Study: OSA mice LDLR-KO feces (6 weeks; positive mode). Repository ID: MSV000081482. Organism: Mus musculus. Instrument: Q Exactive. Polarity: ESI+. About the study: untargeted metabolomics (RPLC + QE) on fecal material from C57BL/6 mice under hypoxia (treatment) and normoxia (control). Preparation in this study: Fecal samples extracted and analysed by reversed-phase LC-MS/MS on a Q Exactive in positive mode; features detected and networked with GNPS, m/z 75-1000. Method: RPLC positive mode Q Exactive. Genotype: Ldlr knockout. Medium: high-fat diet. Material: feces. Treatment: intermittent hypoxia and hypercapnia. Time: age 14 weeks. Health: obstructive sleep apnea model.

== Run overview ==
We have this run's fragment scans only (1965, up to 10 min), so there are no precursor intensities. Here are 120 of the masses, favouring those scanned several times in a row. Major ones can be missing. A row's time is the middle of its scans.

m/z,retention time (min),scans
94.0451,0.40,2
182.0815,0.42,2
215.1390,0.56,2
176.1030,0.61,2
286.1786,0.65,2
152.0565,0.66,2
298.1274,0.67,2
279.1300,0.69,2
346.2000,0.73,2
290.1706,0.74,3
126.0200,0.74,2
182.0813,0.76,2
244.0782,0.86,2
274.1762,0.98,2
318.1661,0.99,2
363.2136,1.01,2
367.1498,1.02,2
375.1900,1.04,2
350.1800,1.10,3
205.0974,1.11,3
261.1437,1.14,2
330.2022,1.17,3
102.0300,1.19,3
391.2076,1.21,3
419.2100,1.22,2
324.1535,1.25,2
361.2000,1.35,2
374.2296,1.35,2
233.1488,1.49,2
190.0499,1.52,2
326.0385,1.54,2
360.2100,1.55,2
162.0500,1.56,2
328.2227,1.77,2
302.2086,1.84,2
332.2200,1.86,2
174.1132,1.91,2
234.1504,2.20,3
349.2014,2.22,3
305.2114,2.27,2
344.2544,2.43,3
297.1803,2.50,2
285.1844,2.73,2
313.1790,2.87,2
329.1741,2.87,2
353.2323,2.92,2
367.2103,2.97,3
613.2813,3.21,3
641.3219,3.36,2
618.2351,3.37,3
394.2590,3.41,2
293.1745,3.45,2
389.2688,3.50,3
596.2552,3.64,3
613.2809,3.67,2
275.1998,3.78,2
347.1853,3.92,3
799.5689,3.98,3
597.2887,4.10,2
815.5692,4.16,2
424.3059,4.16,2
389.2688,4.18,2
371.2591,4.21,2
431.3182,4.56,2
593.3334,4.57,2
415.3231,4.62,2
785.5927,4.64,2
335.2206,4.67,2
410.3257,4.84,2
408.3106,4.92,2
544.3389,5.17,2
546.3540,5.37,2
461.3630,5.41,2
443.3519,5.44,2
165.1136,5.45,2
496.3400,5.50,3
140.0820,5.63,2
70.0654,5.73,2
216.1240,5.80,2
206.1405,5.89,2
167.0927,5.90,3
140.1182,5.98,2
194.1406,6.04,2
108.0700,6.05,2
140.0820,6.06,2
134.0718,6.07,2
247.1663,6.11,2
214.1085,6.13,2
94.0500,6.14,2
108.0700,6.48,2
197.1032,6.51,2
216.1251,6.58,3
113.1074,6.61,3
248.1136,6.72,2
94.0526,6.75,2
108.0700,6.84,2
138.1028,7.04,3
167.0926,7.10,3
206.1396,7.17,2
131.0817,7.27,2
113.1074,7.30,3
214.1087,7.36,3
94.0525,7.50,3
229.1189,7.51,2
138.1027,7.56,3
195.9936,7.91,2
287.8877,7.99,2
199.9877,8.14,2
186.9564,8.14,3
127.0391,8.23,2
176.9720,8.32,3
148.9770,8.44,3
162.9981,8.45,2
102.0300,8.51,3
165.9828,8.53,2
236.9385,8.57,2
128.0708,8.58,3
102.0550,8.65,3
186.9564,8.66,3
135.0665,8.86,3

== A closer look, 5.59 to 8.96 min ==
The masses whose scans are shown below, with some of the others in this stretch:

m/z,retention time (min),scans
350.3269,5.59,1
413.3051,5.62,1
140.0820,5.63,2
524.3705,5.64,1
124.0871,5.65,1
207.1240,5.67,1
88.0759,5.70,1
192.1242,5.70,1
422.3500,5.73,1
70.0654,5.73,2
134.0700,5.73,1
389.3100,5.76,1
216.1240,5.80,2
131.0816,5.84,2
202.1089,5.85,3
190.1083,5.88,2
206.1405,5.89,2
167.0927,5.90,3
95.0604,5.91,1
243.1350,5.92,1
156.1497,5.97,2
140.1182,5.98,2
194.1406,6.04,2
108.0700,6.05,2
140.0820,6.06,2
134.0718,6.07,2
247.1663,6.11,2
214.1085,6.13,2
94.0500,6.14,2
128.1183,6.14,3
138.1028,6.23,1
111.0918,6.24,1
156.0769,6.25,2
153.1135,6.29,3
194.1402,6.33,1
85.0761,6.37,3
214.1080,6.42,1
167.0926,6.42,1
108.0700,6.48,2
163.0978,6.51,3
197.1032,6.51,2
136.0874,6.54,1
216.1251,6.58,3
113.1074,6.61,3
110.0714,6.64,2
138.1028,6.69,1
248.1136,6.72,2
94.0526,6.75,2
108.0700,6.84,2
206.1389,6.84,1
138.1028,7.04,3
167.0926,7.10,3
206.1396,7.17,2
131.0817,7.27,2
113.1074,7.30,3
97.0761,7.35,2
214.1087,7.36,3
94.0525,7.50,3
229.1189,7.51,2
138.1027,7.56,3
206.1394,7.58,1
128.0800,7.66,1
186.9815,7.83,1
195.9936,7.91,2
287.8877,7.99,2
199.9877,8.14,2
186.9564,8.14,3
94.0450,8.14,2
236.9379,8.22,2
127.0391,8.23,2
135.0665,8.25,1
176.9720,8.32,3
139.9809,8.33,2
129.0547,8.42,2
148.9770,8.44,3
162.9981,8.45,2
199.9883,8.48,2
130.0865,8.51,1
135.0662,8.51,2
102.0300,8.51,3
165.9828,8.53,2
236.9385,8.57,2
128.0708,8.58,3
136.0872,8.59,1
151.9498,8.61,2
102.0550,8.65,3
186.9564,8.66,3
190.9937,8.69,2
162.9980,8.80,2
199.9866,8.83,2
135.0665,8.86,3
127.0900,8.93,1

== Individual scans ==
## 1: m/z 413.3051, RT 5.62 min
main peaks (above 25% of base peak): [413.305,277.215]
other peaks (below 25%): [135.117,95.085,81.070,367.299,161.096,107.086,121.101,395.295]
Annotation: C27H41O3+; most likely C27H40O3 as [M+H]+. No structure assigned. (p = 0.95). Likely class: Steroids and steroid derivatives.
Candidates for C27H40O3 [M+H]+, with the chance of each:
  CC(CCCC(C)C1CCC2C3C=CC4=CC(=O)CCC4(C)C3CCC12C)C(=O)O (in silico) 15%
  COC(=O)CCCCC(C)C1CCC2C3C=CC4=CC(=O)CCC4(C)C3CCC12C 4%
  not listed 81%
Peak assignments:
  413.305: C27H41O3+ precursor
  395.295: C27H39O2+ loss of H2O
  367.299: C26H39O+ loss of CH2O2
  277.215: C18H29O2+ loss of C9H12O
  161.096: C11H13O+
  135.117: C10H15+
  121.101: C9H13+
  107.086: C8H11+
  95.085: C7H11+
  81.070: C6H9+

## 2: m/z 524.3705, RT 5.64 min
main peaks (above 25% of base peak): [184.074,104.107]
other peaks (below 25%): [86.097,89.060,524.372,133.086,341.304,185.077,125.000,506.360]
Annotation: Fragments are those of a lysophosphatidylcholine. Mass fits LPC 18:0, C26H54NO7P, as [M+H]+.
Peak assignments:
  524.372: C26H55NO7P+ precursor
  506.360: C26H53NO6P+ loss of H2O
  341.304: C21H41O3+ loss of C5H14NO4P
  184.074: C5H15NO4P+
  125.000: C2H6O4P+
  104.107: C5H14NO+
  86.097: C5H12N+

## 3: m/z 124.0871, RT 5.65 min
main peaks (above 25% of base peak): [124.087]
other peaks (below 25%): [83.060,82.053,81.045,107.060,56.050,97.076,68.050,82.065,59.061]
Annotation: Ion formula C6H10N3+; adduct and structure open. (p = 1.00).
Peak assignments:
  124.087: C6H10N3+ precursor
  107.060: C6H7N2+ loss of NH3
  97.076: C5H9N2+ loss of HCN
  83.060: C4H7N2+ loss of C2H3N
  82.065: C5H8N+ loss of CH2N2
  81.045: C4H5N2+ loss of C2H5N
  68.050: C4H6N+ loss of C2H4N2
  59.061: C2H7N2+ loss of C4H3N
  56.050: C3H6N+ loss of C3H4N2

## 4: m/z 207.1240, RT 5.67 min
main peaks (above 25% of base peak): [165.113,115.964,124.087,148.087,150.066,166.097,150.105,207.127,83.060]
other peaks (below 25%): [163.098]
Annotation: Ion formula C10H15N4O+; adduct and structure open. Another ion of the same compound would help confirm this. (p = 0.95).
Peak assignments:
  166.097: C8H12N3O+ loss of C2H3N
  165.113: C8H13N4+ loss of C2H2O
  163.098: C8H11N4+ loss of C2H4O
  150.066: C7H8N3O+ loss of C3H7N
  148.087: C8H10N3+ loss of C2H5NO
  124.087: C6H10N3+ loss of C4H5NO
  83.060: C4H7N2+ loss of C6H8N2O

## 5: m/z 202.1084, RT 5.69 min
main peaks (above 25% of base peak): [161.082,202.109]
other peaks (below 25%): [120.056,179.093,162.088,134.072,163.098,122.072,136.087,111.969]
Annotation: Ion formula C10H12N5+; adduct and structure open. (p = 0.99).
Peak assignments:
  202.109: C10H12N5+ precursor
  163.098: C8H11N4+ loss of C2HN
  161.082: C8H9N4+ loss of C2H3N
  136.087: C7H10N3+ loss of C3H2N2
  134.072: C7H8N3+ loss of C3H4N2
  122.072: C6H8N3+ loss of C4H4N2
  120.056: C6H6N3+ loss of C4H6N2

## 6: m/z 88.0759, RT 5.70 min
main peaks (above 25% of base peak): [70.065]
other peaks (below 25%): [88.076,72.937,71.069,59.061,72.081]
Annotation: C4H10NO+; most likely C4H9NO as [M+H]+. No structure assigned. (p = 0.99).
Candidates for C4H9NO [M+H]+, with the chance of each:
  4-Aminobutanal, NCCCC=O 12%
  not listed 88%
Peak assignments:
  88.076: C4H10NO+ precursor
  70.065: C4H8N+ loss of H2O

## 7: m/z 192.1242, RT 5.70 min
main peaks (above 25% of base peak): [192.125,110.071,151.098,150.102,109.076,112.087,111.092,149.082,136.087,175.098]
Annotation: Ion formula C9H14N5+; adduct and structure open. (p = 0.96).
Peak assignments:
  192.125: C9H14N5+ precursor
  175.098: C9H11N4+ loss of NH3
  151.098: C7H11N4+ loss of C2H3N
  150.102: C8H12N3+ loss of CH2N2
  149.082: C7H9N4+ loss of C2H5N
  136.087: C7H10N3+ loss of C2H4N2
  112.087: C5H10N3+ loss of C4H4N2
  111.092: C6H11N2+ loss of C3H3N3
  110.071: C5H8N3+ loss of C4H6N2
  109.076: C6H9N2+ loss of C3H5N3

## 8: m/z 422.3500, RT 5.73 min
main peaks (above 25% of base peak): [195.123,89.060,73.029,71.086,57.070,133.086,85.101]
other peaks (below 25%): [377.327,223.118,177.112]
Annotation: C22H48NO6+; most likely C22H44O6 as [M+NH4]+. No structure assigned. (p = 0.93). Likely class: Carboxylic acids and derivatives.
Candidates for C22H44O6 [M+NH4]+, with the chance of each:
  CCCCCCCCCCCCCOCCOCCOCCOCCOC=O (in silico) 20%
  not listed 80%
Peak assignments:
  377.327: C21H45O5+ loss of CH3NO
  223.118: C9H19O6+ loss of C13H29N
  195.123: C8H19O5+
  85.101: C6H13+
  73.029: C3H5O2+
  71.086: C5H11+
  57.070: C4H9+

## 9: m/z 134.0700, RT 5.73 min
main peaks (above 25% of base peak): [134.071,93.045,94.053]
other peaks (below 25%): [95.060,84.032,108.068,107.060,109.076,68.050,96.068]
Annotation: Ion formula C7H8N3+; adduct and structure open. (p = 1.00).
Peak assignments:
  134.071: C7H8N3+ precursor
  107.060: C6H7N2+ loss of HCN
  95.060: C5H7N2+ loss of C2HN
  94.053: C5H6N2+•
  93.045: C5H5N2+ loss of C2H3N
  68.050: C4H6N+ loss of C3H2N2

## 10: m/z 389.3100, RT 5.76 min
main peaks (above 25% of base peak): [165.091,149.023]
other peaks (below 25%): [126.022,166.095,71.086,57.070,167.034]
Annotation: Fragments with one fitting formula: 71.086 C5H11+, 57.070 C4H9+.

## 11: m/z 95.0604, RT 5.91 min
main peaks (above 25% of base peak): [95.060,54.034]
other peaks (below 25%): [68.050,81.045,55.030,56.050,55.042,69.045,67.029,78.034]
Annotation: Ion formula C5H7N2+; adduct and structure open. (p = 0.92).
Peak assignments:
  95.060: C5H7N2+ precursor
  81.045: C4H5N2+ loss of CH2
  78.034: C5H4N+ loss of NH3
  69.045: C3H5N2+ loss of C2H2
  68.050: C4H6N+ loss of HCN
  67.029: C3H3N2+ loss of C2H4
  56.050: C3H6N+ loss of C2HN
  55.030: C2H3N2+ loss of C3H4
  54.034: C3H4N+ loss of C2H3N

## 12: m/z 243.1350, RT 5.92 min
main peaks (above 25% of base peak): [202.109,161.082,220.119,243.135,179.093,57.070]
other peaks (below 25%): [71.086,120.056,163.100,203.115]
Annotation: Ion formula C12H15N6+; adduct and structure open. Another ion of the same compound would help confirm this. (p = 0.97).
Peak assignments:
  243.135: C12H15N6+ precursor
  202.109: C10H12N5+ loss of C2H3N
  161.082: C8H9N4+ loss of C4H6N2
  120.056: C6H6N3+ loss of C6H9N3
  71.086: C5H11+ loss of C7H4N6
  57.070: C4H9+ loss of C8H6N6

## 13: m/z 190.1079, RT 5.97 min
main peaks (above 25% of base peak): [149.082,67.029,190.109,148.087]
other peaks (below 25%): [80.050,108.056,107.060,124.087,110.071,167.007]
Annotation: Ion formula C9H12N5+; adduct and structure open. (p = 0.99).
Peak assignments:
  190.109: C9H12N5+ precursor
  149.082: C7H9N4+ loss of C2H3N
  148.087: C8H10N3+ loss of CH2N2
  124.087: C6H10N3+ loss of C3H2N2
  110.071: C5H8N3+ loss of C4H4N2
  108.056: C5H6N3+ loss of C4H6N2
  107.060: C6H7N2+ loss of C3H5N3
  80.050: C5H6N+ loss of C4H6N4
  67.029: C3H3N2+ loss of C6H9N3

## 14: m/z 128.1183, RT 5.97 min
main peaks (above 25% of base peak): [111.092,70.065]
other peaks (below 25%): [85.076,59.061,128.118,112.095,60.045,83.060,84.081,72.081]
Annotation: Ion formula C6H14N3+; adduct and structure open. (p = 1.00).
Candidates for C6H13N3 [M+H]+, with the chance of each:
  2-(2-methyl-4,5-dihydroimidazol-1-yl)ethanamine, CC1=NCCN1CCN 10%
  not listed 90%
Peak assignments:
  128.118: C6H14N3+ precursor
  111.092: C6H11N2+ loss of NH3
  85.076: C4H9N2+ loss of C2H5N
  84.081: C5H10N+ loss of CH4N2
  83.060: C4H7N2+ loss of C2H7N
  70.065: C4H8N+ loss of C2H6N2
  59.061: C2H7N2+ loss of C4H7N

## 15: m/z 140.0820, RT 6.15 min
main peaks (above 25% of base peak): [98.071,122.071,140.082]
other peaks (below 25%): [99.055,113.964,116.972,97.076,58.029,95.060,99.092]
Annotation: C6H10N3O+; most likely C6H9N3O as [M+H]+. No structure assigned. (p = 0.84).
Peak assignments:
  140.082: C6H10N3O+ precursor
  122.071: C6H8N3+ loss of H2O
  99.055: C4H7N2O+ loss of C2H3N
  98.071: C4H8N3+ loss of C2H2O
  97.076: C5H9N2+ loss of HNCO
  95.060: C5H7N2+ loss of CH3NO
  58.029: C2H4NO+ loss of C4H6N2

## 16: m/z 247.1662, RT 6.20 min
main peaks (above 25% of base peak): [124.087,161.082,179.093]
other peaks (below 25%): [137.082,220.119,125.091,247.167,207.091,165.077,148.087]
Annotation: Ion formula C12H19N6+; adduct and structure open. (p = 0.97).
Peak assignments:
  247.167: C12H19N6+ precursor
  161.082: C8H9N4+ loss of C4H10N2
  148.087: C8H10N3+ loss of C4H9N3
  137.082: C6H9N4+ loss of C6H10N2
  124.087: C6H10N3+ loss of C6H9N3

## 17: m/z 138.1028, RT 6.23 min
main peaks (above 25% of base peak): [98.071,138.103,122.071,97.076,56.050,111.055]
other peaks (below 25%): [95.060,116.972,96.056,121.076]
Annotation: Ion formula C7H12N3+; adduct and structure open. (p = 0.96).
Peak assignments:
  138.103: C7H12N3+ precursor
  122.071: C6H8N3+ loss of CH4
  121.076: C7H9N2+ loss of NH3
  98.071: C4H8N3+ loss of C3H4
  97.076: C5H9N2+ loss of C2H3N
  96.056: C4H6N3+ loss of C3H6
  95.060: C5H7N2+ loss of C2H5N
  56.050: C3H6N+ loss of C4H6N2

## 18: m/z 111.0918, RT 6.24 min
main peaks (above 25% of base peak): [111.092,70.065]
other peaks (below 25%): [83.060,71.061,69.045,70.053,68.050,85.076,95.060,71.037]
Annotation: Ion formula C6H11N2+; adduct and structure open. (p = 1.00).
Peak assignments:
  111.092: C6H11N2+ precursor
  95.060: C5H7N2+ loss of CH4
  85.076: C4H9N2+ loss of C2H2
  83.060: C4H7N2+ loss of C2H4
  71.061: C3H7N2+ loss of C3H4
  70.065: C4H8N+ loss of C2H3N
  69.045: C3H5N2+ loss of C3H6
  68.050: C4H6N+ loss of C2H5N

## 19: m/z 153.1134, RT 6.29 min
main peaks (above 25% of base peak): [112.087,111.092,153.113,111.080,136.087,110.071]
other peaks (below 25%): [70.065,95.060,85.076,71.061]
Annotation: Ion formula C7H13N4+; adduct and structure open. (p = 1.00).
Peak assignments:
  153.113: C7H13N4+ precursor
  136.087: C7H10N3+ loss of NH3
  112.087: C5H10N3+ loss of C2H3N
  111.092: C6H11N2+ loss of CH2N2
  110.071: C5H8N3+ loss of C2H5N
  95.060: C5H7N2+ loss of C2H6N2
  85.076: C4H9N2+ loss of C3H4N2
  71.061: C3H7N2+ loss of C4H6N2
  70.065: C4H8N+ loss of C3H5N3

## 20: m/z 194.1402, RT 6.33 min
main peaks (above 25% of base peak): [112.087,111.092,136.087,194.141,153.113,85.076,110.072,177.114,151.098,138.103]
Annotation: Ion formula C9H16N5+; adduct and structure open. (p = 0.99).
Peak assignments:
  194.141: C9H16N5+ precursor
  153.113: C7H13N4+ loss of C2H3N
  151.098: C7H11N4+ loss of C2H5N
  138.103: C7H12N3+ loss of C2H4N2
  136.087: C7H10N3+ loss of C2H6N2
  112.087: C5H10N3+ loss of C4H6N2
  111.092: C6H11N2+ loss of C3H5N3
  110.072: C5H8N3+ loss of C4H8N2
  85.076: C4H9N2+ loss of C5H7N3

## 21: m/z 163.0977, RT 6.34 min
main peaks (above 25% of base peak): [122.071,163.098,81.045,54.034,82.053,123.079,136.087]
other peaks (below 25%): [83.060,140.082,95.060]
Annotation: Ion formula C8H11N4+; adduct and structure open. (p = 1.00).
Peak assignments:
  163.098: C8H11N4+ precursor
  136.087: C7H10N3+ loss of HCN
  123.079: C6H9N3+•
  122.071: C6H8N3+ loss of C2H3N
  95.060: C5H7N2+ loss of C3H4N2
  83.060: C4H7N2+ loss of C4H4N2
  81.045: C4H5N2+ loss of C4H6N2
  54.034: C3H4N+ loss of C5H7N3

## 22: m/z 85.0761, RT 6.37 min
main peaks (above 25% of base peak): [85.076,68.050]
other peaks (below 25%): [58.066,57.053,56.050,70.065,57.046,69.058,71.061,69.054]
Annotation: Ion formula C4H9N2+; adduct and structure open. (p = 0.92).
Peak assignments:
  85.076: C4H9N2+ precursor
  71.061: C3H7N2+ loss of CH2
  68.050: C4H6N+ loss of NH3
  58.066: C3H8N+ loss of HCN
  57.046: C2H5N2+ loss of C2H4
  56.050: C3H6N+ loss of CH3N

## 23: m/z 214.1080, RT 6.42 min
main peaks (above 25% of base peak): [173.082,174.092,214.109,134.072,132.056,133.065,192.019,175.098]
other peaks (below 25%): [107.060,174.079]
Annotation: Ion formula C11H12N5+; adduct and structure open. (p = 0.96).
Peak assignments:
  214.109: C11H12N5+ precursor
  173.082: C9H9N4+ loss of C2H3N
  134.072: C7H8N3+ loss of C4H4N2
  132.056: C7H6N3+ loss of C4H6N2
  107.060: C6H7N2+ loss of C5H5N3

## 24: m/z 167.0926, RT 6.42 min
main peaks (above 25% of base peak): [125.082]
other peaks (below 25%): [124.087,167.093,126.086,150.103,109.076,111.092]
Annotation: C7H11N4O+; most likely C7H10N4O as [M+H]+. No structure assigned. (p = 0.95). Likely class: Organonitrogen compounds.
Candidates for C7H10N4O [M+H]+, with the chance of each:
  CC(=O)Nc1nc(C)nc(C)n1 (in silico) 6%
  CC(=O)Nc1nnc(C)c(C)n1 (in silico) 5%
  N-[6-(methylamino)pyrimidin-4-yl]acetamide, CNc1cc(NC(C)=O)ncn1 4%
  not listed 85%
Peak assignments:
  167.093: C7H11N4O+ precursor
  125.082: C5H9N4+ loss of C2H2O
  124.087: C6H10N3+ loss of HNCO
  109.076: C6H9N2+ loss of CH2N2O

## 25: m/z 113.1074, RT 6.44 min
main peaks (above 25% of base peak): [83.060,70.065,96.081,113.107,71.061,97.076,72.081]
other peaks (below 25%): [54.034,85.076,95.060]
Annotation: Ion formula C6H13N2+; adduct and structure open. (p = 1.00).
Peak assignments:
  113.107: C6H13N2+ precursor
  97.076: C5H9N2+ loss of CH4
  96.081: C6H10N+ loss of NH3
  85.076: C4H9N2+ loss of C2H4
  83.060: C4H7N2+ loss of C2H6
  72.081: C4H10N+ loss of C2H3N
  71.061: C3H7N2+ loss of C3H6
  70.065: C4H8N+ loss of C2H5N
  54.034: C3H4N+ loss of C3H9N

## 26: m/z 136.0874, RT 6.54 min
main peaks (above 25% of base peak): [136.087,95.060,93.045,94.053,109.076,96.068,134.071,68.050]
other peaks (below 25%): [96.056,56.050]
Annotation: Ion formula C7H10N3+; adduct and structure open. (p = 1.00).
Peak assignments:
  136.087: C7H10N3+ precursor
  109.076: C6H9N2+ loss of HCN
  96.056: C4H6N3+ loss of C3H4
  95.060: C5H7N2+ loss of C2H3N
  94.053: C5H6N2+•
  93.045: C5H5N2+ loss of C2H5N
  68.050: C4H6N+ loss of C3H4N2
  56.050: C3H6N+ loss of C4H4N2

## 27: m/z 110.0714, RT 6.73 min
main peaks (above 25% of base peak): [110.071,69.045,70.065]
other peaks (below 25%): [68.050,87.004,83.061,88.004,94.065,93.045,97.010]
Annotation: Ion formula C5H8N3+; adduct and structure open. (p = 1.00).
Peak assignments:
  110.071: C5H8N3+ precursor
  93.045: C5H5N2+ loss of NH3
  83.061: C4H7N2+ loss of HCN
  70.065: C4H8N+ loss of CN2
  69.045: C3H5N2+ loss of C2H3N
  68.050: C4H6N+ loss of CH2N2

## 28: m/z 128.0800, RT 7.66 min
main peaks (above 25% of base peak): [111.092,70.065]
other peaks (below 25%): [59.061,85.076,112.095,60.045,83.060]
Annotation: Tentative composition C5H10N3O+. Some main peaks are unassigned, so the spectrum may be mixed.

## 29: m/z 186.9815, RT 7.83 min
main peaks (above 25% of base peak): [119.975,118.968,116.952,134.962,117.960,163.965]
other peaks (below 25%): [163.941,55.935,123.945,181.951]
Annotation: Likely inorganic or metal-containing ion. (p = 0.80)

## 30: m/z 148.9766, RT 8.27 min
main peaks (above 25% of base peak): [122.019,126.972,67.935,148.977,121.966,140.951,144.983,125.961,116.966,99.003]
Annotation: Likely inorganic or metal-containing ion. (p = 0.80)

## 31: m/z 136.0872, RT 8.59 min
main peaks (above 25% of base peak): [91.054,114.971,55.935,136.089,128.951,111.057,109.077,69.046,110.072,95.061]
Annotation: Tentative composition C7H10N3+. The call may need more than this one scan.

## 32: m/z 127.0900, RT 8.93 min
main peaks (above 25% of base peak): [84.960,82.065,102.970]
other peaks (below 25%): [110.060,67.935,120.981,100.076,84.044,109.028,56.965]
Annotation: Not annotated.

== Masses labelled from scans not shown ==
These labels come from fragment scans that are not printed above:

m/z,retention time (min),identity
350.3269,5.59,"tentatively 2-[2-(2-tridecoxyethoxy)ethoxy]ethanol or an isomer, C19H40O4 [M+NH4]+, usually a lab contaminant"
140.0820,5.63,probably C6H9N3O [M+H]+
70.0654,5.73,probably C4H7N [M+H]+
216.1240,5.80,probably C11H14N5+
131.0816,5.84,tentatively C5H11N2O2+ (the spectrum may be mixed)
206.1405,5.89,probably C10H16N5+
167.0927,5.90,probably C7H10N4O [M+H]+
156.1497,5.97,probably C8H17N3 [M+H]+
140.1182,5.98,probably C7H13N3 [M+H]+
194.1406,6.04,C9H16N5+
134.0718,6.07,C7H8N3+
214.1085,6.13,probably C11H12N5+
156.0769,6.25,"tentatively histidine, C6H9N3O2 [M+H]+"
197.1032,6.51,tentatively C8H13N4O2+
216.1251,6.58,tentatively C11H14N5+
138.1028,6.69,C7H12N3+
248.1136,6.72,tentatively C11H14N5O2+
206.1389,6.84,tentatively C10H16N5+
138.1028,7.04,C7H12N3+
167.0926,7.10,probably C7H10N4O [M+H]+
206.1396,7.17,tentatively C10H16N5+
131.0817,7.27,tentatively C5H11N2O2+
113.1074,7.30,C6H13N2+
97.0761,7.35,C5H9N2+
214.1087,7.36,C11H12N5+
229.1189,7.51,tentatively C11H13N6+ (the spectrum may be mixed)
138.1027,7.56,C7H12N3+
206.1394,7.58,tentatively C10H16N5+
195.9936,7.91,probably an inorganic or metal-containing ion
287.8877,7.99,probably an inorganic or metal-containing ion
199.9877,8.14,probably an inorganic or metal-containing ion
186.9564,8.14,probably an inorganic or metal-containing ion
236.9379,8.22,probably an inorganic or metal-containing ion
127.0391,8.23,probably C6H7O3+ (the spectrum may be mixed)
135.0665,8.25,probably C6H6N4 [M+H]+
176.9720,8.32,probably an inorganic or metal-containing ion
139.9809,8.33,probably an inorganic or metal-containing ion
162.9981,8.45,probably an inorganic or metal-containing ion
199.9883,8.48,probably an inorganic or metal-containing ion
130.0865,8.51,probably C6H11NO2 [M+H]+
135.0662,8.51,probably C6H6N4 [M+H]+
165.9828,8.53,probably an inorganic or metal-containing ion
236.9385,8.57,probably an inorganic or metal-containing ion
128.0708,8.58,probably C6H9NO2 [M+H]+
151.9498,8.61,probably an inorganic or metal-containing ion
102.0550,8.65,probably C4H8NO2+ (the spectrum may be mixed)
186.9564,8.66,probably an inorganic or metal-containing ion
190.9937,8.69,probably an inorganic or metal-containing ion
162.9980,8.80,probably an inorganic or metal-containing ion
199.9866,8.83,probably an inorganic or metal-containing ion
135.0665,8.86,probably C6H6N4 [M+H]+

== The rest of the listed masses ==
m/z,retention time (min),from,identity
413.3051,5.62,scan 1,probably C27H40O3 [M+H]+
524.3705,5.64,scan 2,"LPC 18:0, C26H54NO7P [M+H]+"
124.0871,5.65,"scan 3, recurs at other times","C6H10N3+ (perhaps background, or a peak's tail)"
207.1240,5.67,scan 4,probably C10H15N4O+
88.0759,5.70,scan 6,probably C4H9NO [M+H]+
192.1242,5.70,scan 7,C9H14N5+
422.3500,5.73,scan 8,probably C22H44O6 [M+NH4]+
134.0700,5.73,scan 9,C7H8N3+
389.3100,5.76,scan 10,not assigned
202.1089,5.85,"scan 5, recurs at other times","C10H12N5+ (perhaps background, or a peak's tail)"
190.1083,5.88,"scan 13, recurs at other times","C9H12N5+ (perhaps background, or a peak's tail)"
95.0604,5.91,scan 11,C5H7N2+
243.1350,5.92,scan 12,probably C12H15N6+
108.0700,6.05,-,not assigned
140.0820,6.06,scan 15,probably C6H9N3O [M+H]+
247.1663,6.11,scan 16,C12H19N6+
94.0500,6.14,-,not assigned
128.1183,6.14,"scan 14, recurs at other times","C6H14N3+ (perhaps background, or a peak's tail)"
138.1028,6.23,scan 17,C7H12N3+
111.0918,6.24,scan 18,C6H11N2+
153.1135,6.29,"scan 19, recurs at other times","C7H13N4+ (perhaps background, or a peak's tail)"
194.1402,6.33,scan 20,C9H16N5+
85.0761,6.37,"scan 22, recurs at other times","C4H9N2+ (perhaps background, or a peak's tail)"
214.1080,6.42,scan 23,C11H12N5+
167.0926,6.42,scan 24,probably C7H10N4O [M+H]+
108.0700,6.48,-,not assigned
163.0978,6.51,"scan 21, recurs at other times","C8H11N4+ (perhaps background, or a peak's tail)"
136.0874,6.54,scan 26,C7H10N3+
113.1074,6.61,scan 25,C6H13N2+
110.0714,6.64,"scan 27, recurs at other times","C5H8N3+ (perhaps background, or a peak's tail)"
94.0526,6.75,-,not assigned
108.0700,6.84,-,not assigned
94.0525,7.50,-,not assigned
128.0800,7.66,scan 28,tentatively C5H10N3O+ (the spectrum may be mixed)
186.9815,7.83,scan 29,probably an inorganic or metal-containing ion
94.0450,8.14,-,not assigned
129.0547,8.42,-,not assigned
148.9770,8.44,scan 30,probably an inorganic or metal-containing ion
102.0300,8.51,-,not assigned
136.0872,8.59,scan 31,tentatively C7H10N3+
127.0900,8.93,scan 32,not assigned